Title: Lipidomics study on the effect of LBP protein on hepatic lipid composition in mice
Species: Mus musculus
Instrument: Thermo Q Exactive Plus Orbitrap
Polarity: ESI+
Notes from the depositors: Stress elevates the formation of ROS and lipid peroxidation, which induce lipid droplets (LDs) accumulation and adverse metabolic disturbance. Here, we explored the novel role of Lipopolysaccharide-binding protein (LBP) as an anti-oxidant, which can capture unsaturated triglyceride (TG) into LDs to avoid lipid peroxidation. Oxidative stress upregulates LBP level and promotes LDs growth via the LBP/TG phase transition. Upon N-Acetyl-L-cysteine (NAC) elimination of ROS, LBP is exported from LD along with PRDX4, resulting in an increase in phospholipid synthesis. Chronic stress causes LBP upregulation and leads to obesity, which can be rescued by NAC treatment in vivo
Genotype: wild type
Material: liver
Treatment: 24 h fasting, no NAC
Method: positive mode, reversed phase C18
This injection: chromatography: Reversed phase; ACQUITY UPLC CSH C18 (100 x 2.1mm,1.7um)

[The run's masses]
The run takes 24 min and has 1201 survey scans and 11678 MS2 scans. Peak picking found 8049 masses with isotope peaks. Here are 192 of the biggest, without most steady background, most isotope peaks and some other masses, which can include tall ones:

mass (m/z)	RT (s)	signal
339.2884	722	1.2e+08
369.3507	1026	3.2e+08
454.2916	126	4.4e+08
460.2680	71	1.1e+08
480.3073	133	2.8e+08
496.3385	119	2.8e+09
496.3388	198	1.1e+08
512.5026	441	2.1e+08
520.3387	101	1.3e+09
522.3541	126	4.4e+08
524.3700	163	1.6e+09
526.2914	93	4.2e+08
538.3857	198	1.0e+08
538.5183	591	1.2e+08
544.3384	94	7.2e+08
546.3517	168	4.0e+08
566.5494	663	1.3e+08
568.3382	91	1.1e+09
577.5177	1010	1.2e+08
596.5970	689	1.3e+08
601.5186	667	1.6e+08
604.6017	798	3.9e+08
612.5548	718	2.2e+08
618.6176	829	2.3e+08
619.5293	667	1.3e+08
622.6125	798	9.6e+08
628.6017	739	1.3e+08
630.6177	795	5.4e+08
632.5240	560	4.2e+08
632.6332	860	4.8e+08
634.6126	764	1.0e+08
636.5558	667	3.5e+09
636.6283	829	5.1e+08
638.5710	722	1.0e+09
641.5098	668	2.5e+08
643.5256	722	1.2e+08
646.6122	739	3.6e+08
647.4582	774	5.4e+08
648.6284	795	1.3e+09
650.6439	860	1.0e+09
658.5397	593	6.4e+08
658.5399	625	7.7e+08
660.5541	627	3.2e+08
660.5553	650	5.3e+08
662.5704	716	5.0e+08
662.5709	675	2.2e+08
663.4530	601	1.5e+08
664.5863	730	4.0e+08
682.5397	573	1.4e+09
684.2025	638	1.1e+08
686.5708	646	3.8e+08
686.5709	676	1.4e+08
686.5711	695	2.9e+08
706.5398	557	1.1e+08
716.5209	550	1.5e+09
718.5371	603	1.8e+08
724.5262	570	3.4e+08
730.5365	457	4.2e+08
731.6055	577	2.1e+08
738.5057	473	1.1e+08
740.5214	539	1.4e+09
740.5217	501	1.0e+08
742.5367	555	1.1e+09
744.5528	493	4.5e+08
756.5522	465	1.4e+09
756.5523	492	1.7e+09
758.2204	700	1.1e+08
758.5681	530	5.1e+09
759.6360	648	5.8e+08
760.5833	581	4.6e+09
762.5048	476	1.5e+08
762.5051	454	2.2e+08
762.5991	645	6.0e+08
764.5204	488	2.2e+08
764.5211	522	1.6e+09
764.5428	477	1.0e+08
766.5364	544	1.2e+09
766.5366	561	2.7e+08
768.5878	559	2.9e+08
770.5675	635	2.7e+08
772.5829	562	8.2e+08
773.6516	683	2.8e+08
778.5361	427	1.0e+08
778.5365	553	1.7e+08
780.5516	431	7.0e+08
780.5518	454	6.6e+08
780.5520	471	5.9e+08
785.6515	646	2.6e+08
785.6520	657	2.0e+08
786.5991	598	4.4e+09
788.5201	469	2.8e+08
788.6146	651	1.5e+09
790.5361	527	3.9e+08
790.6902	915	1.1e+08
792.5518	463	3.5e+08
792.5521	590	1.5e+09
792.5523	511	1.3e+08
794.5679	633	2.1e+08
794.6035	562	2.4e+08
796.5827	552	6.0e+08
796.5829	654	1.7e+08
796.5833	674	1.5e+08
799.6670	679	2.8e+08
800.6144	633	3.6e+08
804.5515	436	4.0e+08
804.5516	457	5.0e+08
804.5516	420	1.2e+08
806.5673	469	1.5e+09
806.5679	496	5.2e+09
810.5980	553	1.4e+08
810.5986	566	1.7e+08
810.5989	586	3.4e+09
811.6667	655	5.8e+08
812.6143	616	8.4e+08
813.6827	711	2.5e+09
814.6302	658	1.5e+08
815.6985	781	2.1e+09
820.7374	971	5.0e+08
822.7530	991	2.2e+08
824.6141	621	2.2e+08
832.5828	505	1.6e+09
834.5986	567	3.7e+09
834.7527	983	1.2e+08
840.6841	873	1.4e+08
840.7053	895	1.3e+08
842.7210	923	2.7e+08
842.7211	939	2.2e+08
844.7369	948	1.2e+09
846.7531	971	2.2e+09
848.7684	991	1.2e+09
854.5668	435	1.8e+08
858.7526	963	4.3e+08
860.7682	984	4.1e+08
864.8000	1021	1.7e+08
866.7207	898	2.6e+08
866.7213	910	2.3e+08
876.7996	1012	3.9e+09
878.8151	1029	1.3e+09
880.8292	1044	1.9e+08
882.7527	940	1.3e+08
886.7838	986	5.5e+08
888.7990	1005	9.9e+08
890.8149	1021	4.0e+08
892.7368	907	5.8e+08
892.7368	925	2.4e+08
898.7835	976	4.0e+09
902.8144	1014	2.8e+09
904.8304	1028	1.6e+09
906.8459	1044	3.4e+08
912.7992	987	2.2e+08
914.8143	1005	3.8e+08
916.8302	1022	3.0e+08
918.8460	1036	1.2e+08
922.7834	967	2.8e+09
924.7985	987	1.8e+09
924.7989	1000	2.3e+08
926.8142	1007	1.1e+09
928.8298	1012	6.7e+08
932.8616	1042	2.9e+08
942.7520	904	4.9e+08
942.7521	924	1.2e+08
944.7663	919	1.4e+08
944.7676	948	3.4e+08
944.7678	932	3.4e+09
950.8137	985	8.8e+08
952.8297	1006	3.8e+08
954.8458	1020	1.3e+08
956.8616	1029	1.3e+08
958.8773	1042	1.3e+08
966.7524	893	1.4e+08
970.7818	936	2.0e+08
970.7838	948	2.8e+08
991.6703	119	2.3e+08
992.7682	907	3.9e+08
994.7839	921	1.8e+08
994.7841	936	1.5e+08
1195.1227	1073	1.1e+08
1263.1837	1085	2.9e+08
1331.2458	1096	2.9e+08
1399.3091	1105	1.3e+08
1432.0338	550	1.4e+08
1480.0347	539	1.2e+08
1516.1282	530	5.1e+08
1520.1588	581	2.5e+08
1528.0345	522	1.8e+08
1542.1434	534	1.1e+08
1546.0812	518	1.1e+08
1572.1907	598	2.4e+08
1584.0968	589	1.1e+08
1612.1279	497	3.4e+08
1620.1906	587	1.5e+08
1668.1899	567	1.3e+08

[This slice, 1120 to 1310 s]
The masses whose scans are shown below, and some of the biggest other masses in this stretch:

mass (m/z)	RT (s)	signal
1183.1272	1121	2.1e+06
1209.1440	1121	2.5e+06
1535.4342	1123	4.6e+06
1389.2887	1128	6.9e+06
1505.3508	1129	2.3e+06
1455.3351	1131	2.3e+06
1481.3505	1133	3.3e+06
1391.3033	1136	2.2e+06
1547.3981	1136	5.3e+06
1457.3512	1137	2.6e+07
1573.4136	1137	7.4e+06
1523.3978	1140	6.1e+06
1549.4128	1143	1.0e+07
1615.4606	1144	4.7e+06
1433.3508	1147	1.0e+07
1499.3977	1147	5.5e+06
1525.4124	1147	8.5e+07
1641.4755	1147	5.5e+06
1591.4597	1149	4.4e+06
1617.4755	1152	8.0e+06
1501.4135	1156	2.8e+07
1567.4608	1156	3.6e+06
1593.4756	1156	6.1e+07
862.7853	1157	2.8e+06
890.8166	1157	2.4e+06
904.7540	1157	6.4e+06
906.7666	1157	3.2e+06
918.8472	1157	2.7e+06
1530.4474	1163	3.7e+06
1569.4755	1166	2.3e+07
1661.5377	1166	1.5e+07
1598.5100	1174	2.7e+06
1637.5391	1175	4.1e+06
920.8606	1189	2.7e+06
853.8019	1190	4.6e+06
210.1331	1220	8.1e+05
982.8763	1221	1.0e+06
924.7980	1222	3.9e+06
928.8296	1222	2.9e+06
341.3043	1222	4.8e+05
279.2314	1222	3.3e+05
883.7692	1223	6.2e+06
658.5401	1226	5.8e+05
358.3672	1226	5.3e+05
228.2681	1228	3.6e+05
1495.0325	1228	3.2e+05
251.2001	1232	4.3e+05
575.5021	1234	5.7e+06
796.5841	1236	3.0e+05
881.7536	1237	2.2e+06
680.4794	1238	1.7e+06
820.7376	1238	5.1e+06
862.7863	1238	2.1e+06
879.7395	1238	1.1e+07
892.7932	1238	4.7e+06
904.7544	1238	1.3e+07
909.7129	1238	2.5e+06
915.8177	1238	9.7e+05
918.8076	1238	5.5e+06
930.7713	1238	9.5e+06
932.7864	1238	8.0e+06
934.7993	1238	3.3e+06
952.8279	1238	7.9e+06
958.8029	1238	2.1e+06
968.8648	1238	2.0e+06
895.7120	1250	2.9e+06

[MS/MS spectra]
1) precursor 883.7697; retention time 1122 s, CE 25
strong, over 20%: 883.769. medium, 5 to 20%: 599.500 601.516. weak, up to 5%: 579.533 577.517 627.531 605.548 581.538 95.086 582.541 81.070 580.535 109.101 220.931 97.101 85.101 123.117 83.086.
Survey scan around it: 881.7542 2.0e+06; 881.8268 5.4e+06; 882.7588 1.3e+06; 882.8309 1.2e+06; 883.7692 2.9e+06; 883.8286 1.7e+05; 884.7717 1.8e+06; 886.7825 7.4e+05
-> Low-mass fragments fit 123.117 C9H15+, 109.101 C8H13+, 97.101 C7H13+, 95.086 C7H11+, 85.101 C6H13+, 83.086 C6H11+, 81.070 C6H9+.

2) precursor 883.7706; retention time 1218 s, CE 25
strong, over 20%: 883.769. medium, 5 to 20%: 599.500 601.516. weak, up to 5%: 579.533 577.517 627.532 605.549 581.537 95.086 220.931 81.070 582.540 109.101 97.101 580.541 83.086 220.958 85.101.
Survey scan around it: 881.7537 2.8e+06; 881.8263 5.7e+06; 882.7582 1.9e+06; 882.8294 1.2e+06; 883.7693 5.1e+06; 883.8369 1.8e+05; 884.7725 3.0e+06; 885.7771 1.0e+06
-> Ion C55H104NaO6+, likely [M+Na]+ of C55H104O6; structure open. Class: Glycerolipids.
Fragment ions:
- 81.070: C6H9+
- 83.086: C6H11+
- 85.101: C6H13+
- 95.086: C7H11+
- 97.101: C7H13+
- 109.101: C8H13+
- 577.517: C35H70NaO4+
- 599.500: C37H68NaO4+
- 601.516: C37H70NaO4+
- 605.549: C37H74NaO4+
- 627.532: C39H72NaO4+
- 883.769: C55H104NaO6+ (precursor)

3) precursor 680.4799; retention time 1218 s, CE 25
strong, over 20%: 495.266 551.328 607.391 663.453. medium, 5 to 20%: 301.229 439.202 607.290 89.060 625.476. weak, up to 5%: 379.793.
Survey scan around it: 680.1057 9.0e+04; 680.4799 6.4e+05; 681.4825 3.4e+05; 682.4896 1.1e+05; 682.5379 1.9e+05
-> [M+NH4]+ of C42H63O4P; probably Tris(2,4-di-tert-butylphenyl)phosphate, CC(C)(C)c1ccc(OP(=O)(Oc2ccc(C(C)(C)C)cc2C(C)(C)C)Oc2ccc(C(C)(C)C)cc2C(C)(C)C)c(C(C)(C)C)c1 or a near isomer. Class: Organic phosphoric acids and derivatives.
Structure candidates for C42H63O4P [M+NH4]+, most likely first:
- Tris(2,4-di-tert-butylphenyl)phosphate, CC(C)(C)c1ccc(OP(=O)(Oc2ccc(C(C)(C)C)cc2C(C)(C)C)Oc2ccc(C(C)(C)C)cc2C(C)(C)C)c(C(C)(C)C)c1, p=0.36
- tris(3,5-ditert-butylphenyl) phosphate, CC(C)(C)c1cc(OP(=O)(Oc2cc(C(C)(C)C)cc(C(C)(C)C)c2)Oc2cc(C(C)(C)C)cc(C(C)(C)C)c2)cc(C(C)(C)C)c1, p=0.04
- not listed, p=0.60
Fragment ions:
- 439.202: C26H32O4P+
- 495.266: C30H40O4P+
- 551.328: C34H48O4P+
- 607.391: C38H56O4P+ (C4H11N lost)
- 625.476: C40H66O3P+ (C2HNO lost)
- 663.453: C42H64O4P+ (NH3 lost)

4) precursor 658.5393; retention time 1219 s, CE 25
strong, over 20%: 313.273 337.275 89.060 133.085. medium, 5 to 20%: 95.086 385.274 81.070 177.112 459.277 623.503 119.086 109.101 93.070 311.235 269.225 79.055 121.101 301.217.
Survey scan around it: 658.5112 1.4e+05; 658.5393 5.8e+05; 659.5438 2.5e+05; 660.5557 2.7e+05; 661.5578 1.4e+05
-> Tentative composition C41H72NO5+.
Fragment ions:
- 79.055: C6H7+
- 81.070: C6H9+
- 93.070: C7H9+
- 95.086: C7H11+
- 109.101: C8H13+
- 119.086: C9H11+
- 121.101: C9H13+
- 301.217: C20H29O2+
- 313.273: C19H37O3+
- 337.275: C21H37O3+
- 385.274: C25H37O3+
- 623.503: C41H67O4+ (H2O + NH3 lost)

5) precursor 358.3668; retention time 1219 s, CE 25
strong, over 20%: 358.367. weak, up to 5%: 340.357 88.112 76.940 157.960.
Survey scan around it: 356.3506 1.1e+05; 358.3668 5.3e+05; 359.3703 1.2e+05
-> Ion formula C22H48NO2+; adduct and structure open.
Structure candidates, most likely first:
- 20-(2-hydroxyethylamino)icosan-1-ol, OCCCCCCCCCCCCCCCCCCCCNCCO as [M+H]+, p=0.05
- Butyl stearate, CCCCCCCCCCCCCCCCCC(=O)OCCCC as [M+NH4]+, p=0.04
- 18-(4-hydroxybutylamino)octadecan-1-ol, OCCCCCCCCCCCCCCCCCCNCCCCO as [M+H]+, p=0.03
- not listed, p=0.88
Fragment ions:
- 88.112: C5H14N+
- 340.357: C22H46NO+ (H2O lost)
- 358.367: C22H48NO2+ (precursor)

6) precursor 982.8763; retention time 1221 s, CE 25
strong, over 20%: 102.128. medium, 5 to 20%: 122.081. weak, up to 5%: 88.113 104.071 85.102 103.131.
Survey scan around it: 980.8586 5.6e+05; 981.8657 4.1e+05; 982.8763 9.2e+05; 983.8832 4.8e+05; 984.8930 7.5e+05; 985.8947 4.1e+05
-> Low-mass fragments fit 122.081 C4H12NO3+, 102.128 C6H16N+.

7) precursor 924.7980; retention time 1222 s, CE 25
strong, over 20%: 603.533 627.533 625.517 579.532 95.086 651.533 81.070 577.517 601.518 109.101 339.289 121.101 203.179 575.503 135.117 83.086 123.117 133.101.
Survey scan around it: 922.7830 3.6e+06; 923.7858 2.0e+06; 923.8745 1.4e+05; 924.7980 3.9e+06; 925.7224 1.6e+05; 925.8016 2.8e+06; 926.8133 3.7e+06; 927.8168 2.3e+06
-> Ion formula C59H106NO6+; adduct and structure open. Class: Glycerolipids.
Fragment ions:
- 81.070: C6H9+
- 83.086: C6H11+
- 95.086: C7H11+
- 109.101: C8H13+
- 121.101: C9H13+
- 123.117: C9H15+
- 133.101: C10H13+
- 135.117: C10H15+
- 203.179: C15H23+
- 339.289: C21H39O3+
- 575.503: C37H67O4+
- 601.518: C39H69O4+
- 625.517: C41H69O4+
- 627.533: C41H71O4+
- 651.533: C43H71O4+

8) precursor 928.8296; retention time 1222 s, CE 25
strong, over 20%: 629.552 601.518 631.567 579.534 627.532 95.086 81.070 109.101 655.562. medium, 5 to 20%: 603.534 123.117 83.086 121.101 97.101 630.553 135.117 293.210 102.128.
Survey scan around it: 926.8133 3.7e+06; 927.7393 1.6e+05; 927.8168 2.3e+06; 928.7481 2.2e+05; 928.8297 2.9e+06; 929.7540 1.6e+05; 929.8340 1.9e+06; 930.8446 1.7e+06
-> Ion formula C59H110NO6+; adduct and structure open. Class: Glycerolipids.
Fragment ions:
- 81.070: C6H9+
- 83.086: C6H11+
- 95.086: C7H11+
- 97.101: C7H13+
- 109.101: C8H13+
- 121.101: C9H13+
- 123.117: C9H15+
- 135.117: C10H15+
- 579.534: C37H71O4+
- 601.518: C39H69O4+
- 603.534: C39H71O4+
- 629.552: C41H73O4+
- 631.567: C41H75O4+

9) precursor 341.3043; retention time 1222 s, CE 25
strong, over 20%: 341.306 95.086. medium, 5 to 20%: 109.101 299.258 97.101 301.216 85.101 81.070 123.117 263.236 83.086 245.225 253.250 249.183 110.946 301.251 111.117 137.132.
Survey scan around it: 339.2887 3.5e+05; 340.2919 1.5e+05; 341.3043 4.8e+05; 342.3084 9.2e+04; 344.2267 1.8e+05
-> Probably MG 18:0, C21H42O4, as [M+H-H2O]+.
Fragment ions:
- 81.070: C6H9+
- 83.086: C6H11+
- 85.101: C6H13+
- 95.086: C7H11+
- 97.101: C7H13+
- 109.101: C8H13+
- 111.117: C8H15+
- 123.117: C9H15+
- 137.132: C10H17+
- 299.258: C18H35O3+ (C3H6 lost)
- 341.306: C21H41O3+ (precursor)

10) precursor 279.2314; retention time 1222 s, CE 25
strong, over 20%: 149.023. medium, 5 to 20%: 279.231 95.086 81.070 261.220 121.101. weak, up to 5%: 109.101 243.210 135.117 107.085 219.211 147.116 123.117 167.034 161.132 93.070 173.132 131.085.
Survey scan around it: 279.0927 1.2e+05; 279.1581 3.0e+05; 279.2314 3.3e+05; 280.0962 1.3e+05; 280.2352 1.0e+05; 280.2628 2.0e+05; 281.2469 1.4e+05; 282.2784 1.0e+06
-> Ion formula C18H31O2+; adduct and structure open. May be an in-source fragment. Much of the strong signal is not assigned to this ion. The spectrum may be mixed.

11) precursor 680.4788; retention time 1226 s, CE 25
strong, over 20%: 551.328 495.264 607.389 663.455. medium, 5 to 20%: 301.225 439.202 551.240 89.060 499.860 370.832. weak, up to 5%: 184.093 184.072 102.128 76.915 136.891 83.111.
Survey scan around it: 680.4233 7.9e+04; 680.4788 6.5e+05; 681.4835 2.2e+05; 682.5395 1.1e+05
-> [M+NH4]+ of C42H63O4P; probably Tris(2,4-di-tert-butylphenyl)phosphate, CC(C)(C)c1ccc(OP(=O)(Oc2ccc(C(C)(C)C)cc2C(C)(C)C)Oc2ccc(C(C)(C)C)cc2C(C)(C)C)c(C(C)(C)C)c1 or a near isomer.

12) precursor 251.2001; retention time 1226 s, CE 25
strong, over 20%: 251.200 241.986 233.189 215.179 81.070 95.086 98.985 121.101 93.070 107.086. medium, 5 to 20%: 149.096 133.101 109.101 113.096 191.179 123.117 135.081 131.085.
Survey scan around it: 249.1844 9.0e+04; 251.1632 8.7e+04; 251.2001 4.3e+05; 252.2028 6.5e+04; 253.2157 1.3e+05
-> Ion formula C16H27O2+; adduct and structure open.
Fragment ions:
- 81.070: C6H9+
- 93.070: C7H9+
- 95.086: C7H11+
- 107.086: C8H11+
- 109.101: C8H13+
- 113.096: C7H13O+
- 121.101: C9H13+
- 123.117: C9H15+
- 131.085: C10H11+
- 133.101: C10H13+
- 135.081: C9H11O+
- 149.096: C10H13O+
- 191.179: C14H23+ (C2H4O2 lost)
- 215.179: C16H23+ (2 H2O lost)
- 233.189: C16H25O+ (H2O lost)
- 251.200: C16H27O2+ (precursor)

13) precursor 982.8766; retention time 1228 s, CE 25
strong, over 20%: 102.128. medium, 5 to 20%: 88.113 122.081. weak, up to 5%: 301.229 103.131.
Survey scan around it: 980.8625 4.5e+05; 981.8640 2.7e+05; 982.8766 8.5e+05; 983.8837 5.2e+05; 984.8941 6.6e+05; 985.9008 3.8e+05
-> Tentative composition C63H116NO6+. This scan alone may not settle the call.

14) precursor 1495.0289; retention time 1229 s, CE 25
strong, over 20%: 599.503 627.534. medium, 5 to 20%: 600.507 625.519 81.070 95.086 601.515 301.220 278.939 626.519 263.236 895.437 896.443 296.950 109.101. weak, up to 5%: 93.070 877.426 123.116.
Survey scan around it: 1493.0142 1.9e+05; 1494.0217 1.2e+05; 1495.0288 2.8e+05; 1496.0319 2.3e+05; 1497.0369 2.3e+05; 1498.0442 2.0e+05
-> Tentative composition C83H150NO17P2+. Much of the strong signal is not assigned to this ion.

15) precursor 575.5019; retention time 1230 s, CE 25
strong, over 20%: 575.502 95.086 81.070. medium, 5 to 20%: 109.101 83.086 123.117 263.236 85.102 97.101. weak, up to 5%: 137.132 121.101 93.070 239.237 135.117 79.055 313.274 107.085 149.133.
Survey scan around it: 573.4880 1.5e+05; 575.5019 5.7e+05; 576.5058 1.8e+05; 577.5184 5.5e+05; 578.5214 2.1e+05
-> Tentative composition C37H67O4+. The call may need more than this one scan.
Fragment ions:
- 79.055: C6H7+
- 81.070: C6H9+
- 83.086: C6H11+
- 85.102: C6H13+
- 93.070: C7H9+
- 95.086: C7H11+
- 97.101: C7H13+
- 107.085: C8H11+
- 109.101: C8H13+
- 121.101: C9H13+
- 123.117: C9H15+
- 135.117: C10H15+
- 137.132: C10H17+
- 149.133: C11H17+
- 239.237: C16H31O+
- 263.236: C18H31O+
- 313.274: C19H37O3+
- 575.502: C37H67O4+ (precursor)

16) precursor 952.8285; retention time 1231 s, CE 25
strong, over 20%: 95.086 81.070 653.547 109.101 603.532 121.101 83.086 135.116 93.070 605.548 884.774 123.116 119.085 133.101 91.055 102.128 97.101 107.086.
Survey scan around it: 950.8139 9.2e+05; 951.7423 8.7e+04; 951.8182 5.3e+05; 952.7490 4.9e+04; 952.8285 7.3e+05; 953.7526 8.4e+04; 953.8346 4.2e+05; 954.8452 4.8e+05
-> Ion formula C61H110NO6+; adduct and structure open. Class: Glycerolipids.
Fragment ions:
- 81.070: C6H9+
- 83.086: C6H11+
- 91.055: C7H7+
- 93.070: C7H9+
- 95.086: C7H11+
- 97.101: C7H13+
- 107.086: C8H11+
- 109.101: C8H13+
- 119.085: C9H11+
- 121.101: C9H13+
- 123.116: C9H15+
- 133.101: C10H13+
- 135.116: C10H15+
- 884.774: C56H102NO6+ (C5H8 lost)

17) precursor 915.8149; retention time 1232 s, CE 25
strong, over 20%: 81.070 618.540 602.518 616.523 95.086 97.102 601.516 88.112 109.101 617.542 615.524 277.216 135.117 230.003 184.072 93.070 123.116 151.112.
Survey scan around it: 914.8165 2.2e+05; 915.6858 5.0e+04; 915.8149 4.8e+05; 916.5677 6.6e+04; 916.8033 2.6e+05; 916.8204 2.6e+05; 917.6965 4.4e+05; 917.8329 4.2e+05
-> Low-mass fragments fit 135.117 C10H15+, 123.116 C9H15+, 109.101 C8H13+, 97.102 C7H13+, 95.086 C7H11+, 93.070 C7H9+, 88.112 C5H14N+, 81.070 C6H9+.

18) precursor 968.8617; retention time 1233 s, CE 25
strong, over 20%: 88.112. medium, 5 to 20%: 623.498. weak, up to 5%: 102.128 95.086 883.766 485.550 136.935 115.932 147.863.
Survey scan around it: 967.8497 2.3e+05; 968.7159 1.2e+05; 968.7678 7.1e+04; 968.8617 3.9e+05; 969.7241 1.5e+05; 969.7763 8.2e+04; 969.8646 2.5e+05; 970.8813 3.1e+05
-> Tentative composition C62H114NO6+. Class: Glycerolipids.

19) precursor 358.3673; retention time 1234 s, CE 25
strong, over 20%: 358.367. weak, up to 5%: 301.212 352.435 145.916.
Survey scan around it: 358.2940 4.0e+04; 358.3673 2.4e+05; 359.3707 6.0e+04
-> Tentative composition C22H48NO2+.

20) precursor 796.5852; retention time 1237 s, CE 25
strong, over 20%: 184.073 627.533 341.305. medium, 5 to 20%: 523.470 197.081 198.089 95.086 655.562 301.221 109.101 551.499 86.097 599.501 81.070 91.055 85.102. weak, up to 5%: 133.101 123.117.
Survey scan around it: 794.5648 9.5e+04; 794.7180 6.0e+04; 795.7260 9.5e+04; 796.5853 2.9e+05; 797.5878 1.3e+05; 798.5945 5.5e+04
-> Ion formula C45H83NO8P+; adduct and structure open. Class: Glycerophospholipids.
Fragment ions:
- 81.070: C6H9+
- 85.102: C6H13+
- 86.097: C5H12N+
- 91.055: C7H7+
- 95.086: C7H11+
- 109.101: C8H13+
- 123.117: C9H15+
- 133.101: C10H13+
- 184.073: C5H15NO4P+
- 197.081: C10H13O4+
- 198.089: C6H17NO4P+
- 341.305: C21H41O3+

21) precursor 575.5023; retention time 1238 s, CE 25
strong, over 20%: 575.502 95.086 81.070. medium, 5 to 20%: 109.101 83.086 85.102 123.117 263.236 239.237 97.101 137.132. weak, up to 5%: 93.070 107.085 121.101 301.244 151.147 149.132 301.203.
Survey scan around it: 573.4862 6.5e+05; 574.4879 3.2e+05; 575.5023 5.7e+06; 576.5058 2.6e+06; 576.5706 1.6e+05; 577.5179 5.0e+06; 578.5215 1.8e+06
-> Ion C37H67O4+, likely [M+H-H2O]+ of C37H68O5; structure open. Class: Glycerolipids.
Fragment ions:
- 81.070: C6H9+
- 83.086: C6H11+
- 85.102: C6H13+
- 93.070: C7H9+
- 95.086: C7H11+
- 97.101: C7H13+
- 107.085: C8H11+
- 109.101: C8H13+
- 121.101: C9H13+
- 123.117: C9H15+
- 137.132: C10H17+
- 239.237: C16H31O+
- 263.236: C18H31O+
- 575.502: C37H67O4+ (precursor)

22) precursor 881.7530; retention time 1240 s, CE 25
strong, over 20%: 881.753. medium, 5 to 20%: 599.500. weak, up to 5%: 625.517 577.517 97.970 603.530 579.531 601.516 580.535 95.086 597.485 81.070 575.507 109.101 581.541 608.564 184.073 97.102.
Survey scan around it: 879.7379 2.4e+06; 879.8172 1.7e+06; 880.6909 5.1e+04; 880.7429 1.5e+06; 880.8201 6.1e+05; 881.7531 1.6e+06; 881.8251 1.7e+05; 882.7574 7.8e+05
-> Low-mass fragments fit 109.101 C8H13+, 97.102 C7H13+, 95.086 C7H11+, 81.070 C6H9+.

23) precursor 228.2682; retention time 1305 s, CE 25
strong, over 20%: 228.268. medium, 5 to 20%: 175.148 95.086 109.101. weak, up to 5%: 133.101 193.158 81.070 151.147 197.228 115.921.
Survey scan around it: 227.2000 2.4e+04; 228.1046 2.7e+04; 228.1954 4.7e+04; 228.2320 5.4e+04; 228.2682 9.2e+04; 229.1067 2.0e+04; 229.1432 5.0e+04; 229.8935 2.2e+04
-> Tentative composition C15H34N+. This scan alone may not settle the call. The spectrum may be mixed.

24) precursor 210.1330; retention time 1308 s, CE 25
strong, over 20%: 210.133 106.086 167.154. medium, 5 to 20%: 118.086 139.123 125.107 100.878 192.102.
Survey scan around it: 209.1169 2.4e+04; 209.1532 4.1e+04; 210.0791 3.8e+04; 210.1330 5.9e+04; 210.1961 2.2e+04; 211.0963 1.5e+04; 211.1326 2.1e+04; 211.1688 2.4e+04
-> Tentatively bis-tris, OCCN(CCO)C(CO)(CO)CO (C8H19NO5, [M+H]+). The spectrum may be mixed.

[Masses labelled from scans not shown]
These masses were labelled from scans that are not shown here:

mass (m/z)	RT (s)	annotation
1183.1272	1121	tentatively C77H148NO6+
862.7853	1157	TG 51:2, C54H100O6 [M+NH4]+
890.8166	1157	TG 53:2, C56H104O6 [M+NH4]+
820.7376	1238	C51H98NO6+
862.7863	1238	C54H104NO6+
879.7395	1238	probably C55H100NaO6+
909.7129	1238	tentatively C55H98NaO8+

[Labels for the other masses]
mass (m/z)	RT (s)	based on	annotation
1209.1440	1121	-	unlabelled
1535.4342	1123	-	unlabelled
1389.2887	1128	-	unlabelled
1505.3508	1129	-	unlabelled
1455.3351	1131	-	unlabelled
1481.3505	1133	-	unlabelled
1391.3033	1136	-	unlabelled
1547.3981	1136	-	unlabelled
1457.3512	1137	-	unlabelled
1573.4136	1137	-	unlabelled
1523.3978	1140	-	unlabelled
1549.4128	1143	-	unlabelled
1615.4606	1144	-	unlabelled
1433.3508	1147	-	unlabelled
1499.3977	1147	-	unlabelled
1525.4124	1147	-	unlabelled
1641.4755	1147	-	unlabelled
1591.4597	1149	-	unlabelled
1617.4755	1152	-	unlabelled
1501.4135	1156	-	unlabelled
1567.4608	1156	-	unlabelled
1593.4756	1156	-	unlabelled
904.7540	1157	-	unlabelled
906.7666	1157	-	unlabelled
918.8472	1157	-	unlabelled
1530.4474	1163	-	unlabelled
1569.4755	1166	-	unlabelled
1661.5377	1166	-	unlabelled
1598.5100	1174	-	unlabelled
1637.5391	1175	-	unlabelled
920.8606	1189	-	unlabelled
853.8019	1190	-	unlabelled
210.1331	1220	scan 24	tentatively bis-tris, C8H19NO5 [M+H]+ (the spectrum may be mixed), usually a lab contaminant
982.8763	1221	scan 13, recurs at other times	tentatively C63H116NO6+ (perhaps background, or a peak's tail)
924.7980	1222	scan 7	C59H106NO6+
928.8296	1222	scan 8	C59H110NO6+
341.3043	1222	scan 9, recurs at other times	likely MG 18:0, C21H42O4 [M+H-H2O]+ (perhaps background, or a peak's tail)
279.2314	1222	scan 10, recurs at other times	probably C18H31O2+ (the spectrum may be mixed) (perhaps background, or a peak's tail)
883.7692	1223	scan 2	probably C55H104O6 [M+Na]+
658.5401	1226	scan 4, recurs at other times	tentatively C41H72NO5+ (perhaps background, or a peak's tail)
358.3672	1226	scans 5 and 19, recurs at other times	C22H48NO2+ (perhaps background, or a peak's tail)
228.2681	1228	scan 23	tentatively C15H34N+ (the spectrum may be mixed)
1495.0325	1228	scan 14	tentatively C83H150NO17P2+ (the spectrum may be mixed)
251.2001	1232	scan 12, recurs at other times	C16H27O2+ (perhaps background, or a peak's tail)
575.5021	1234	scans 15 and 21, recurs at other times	probably C37H68O5 [M+H-H2O]+ (perhaps background, or a peak's tail)
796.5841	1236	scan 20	C45H83NO8P+
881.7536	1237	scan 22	unlabelled
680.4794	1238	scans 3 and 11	likely Tris(2,4-di-tert-butylphenyl)phosphate or an isomer, C42H63O4P [M+NH4]+, usually a lab contaminant
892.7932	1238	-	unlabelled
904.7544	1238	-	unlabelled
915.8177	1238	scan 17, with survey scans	probably an isotope peak of 914.8143
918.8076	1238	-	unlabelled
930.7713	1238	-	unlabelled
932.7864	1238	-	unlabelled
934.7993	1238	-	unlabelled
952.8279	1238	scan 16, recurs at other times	C61H110NO6+ (perhaps background, or a peak's tail)
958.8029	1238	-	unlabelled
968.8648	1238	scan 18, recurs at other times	tentatively C62H114NO6+ (perhaps background, or a peak's tail)
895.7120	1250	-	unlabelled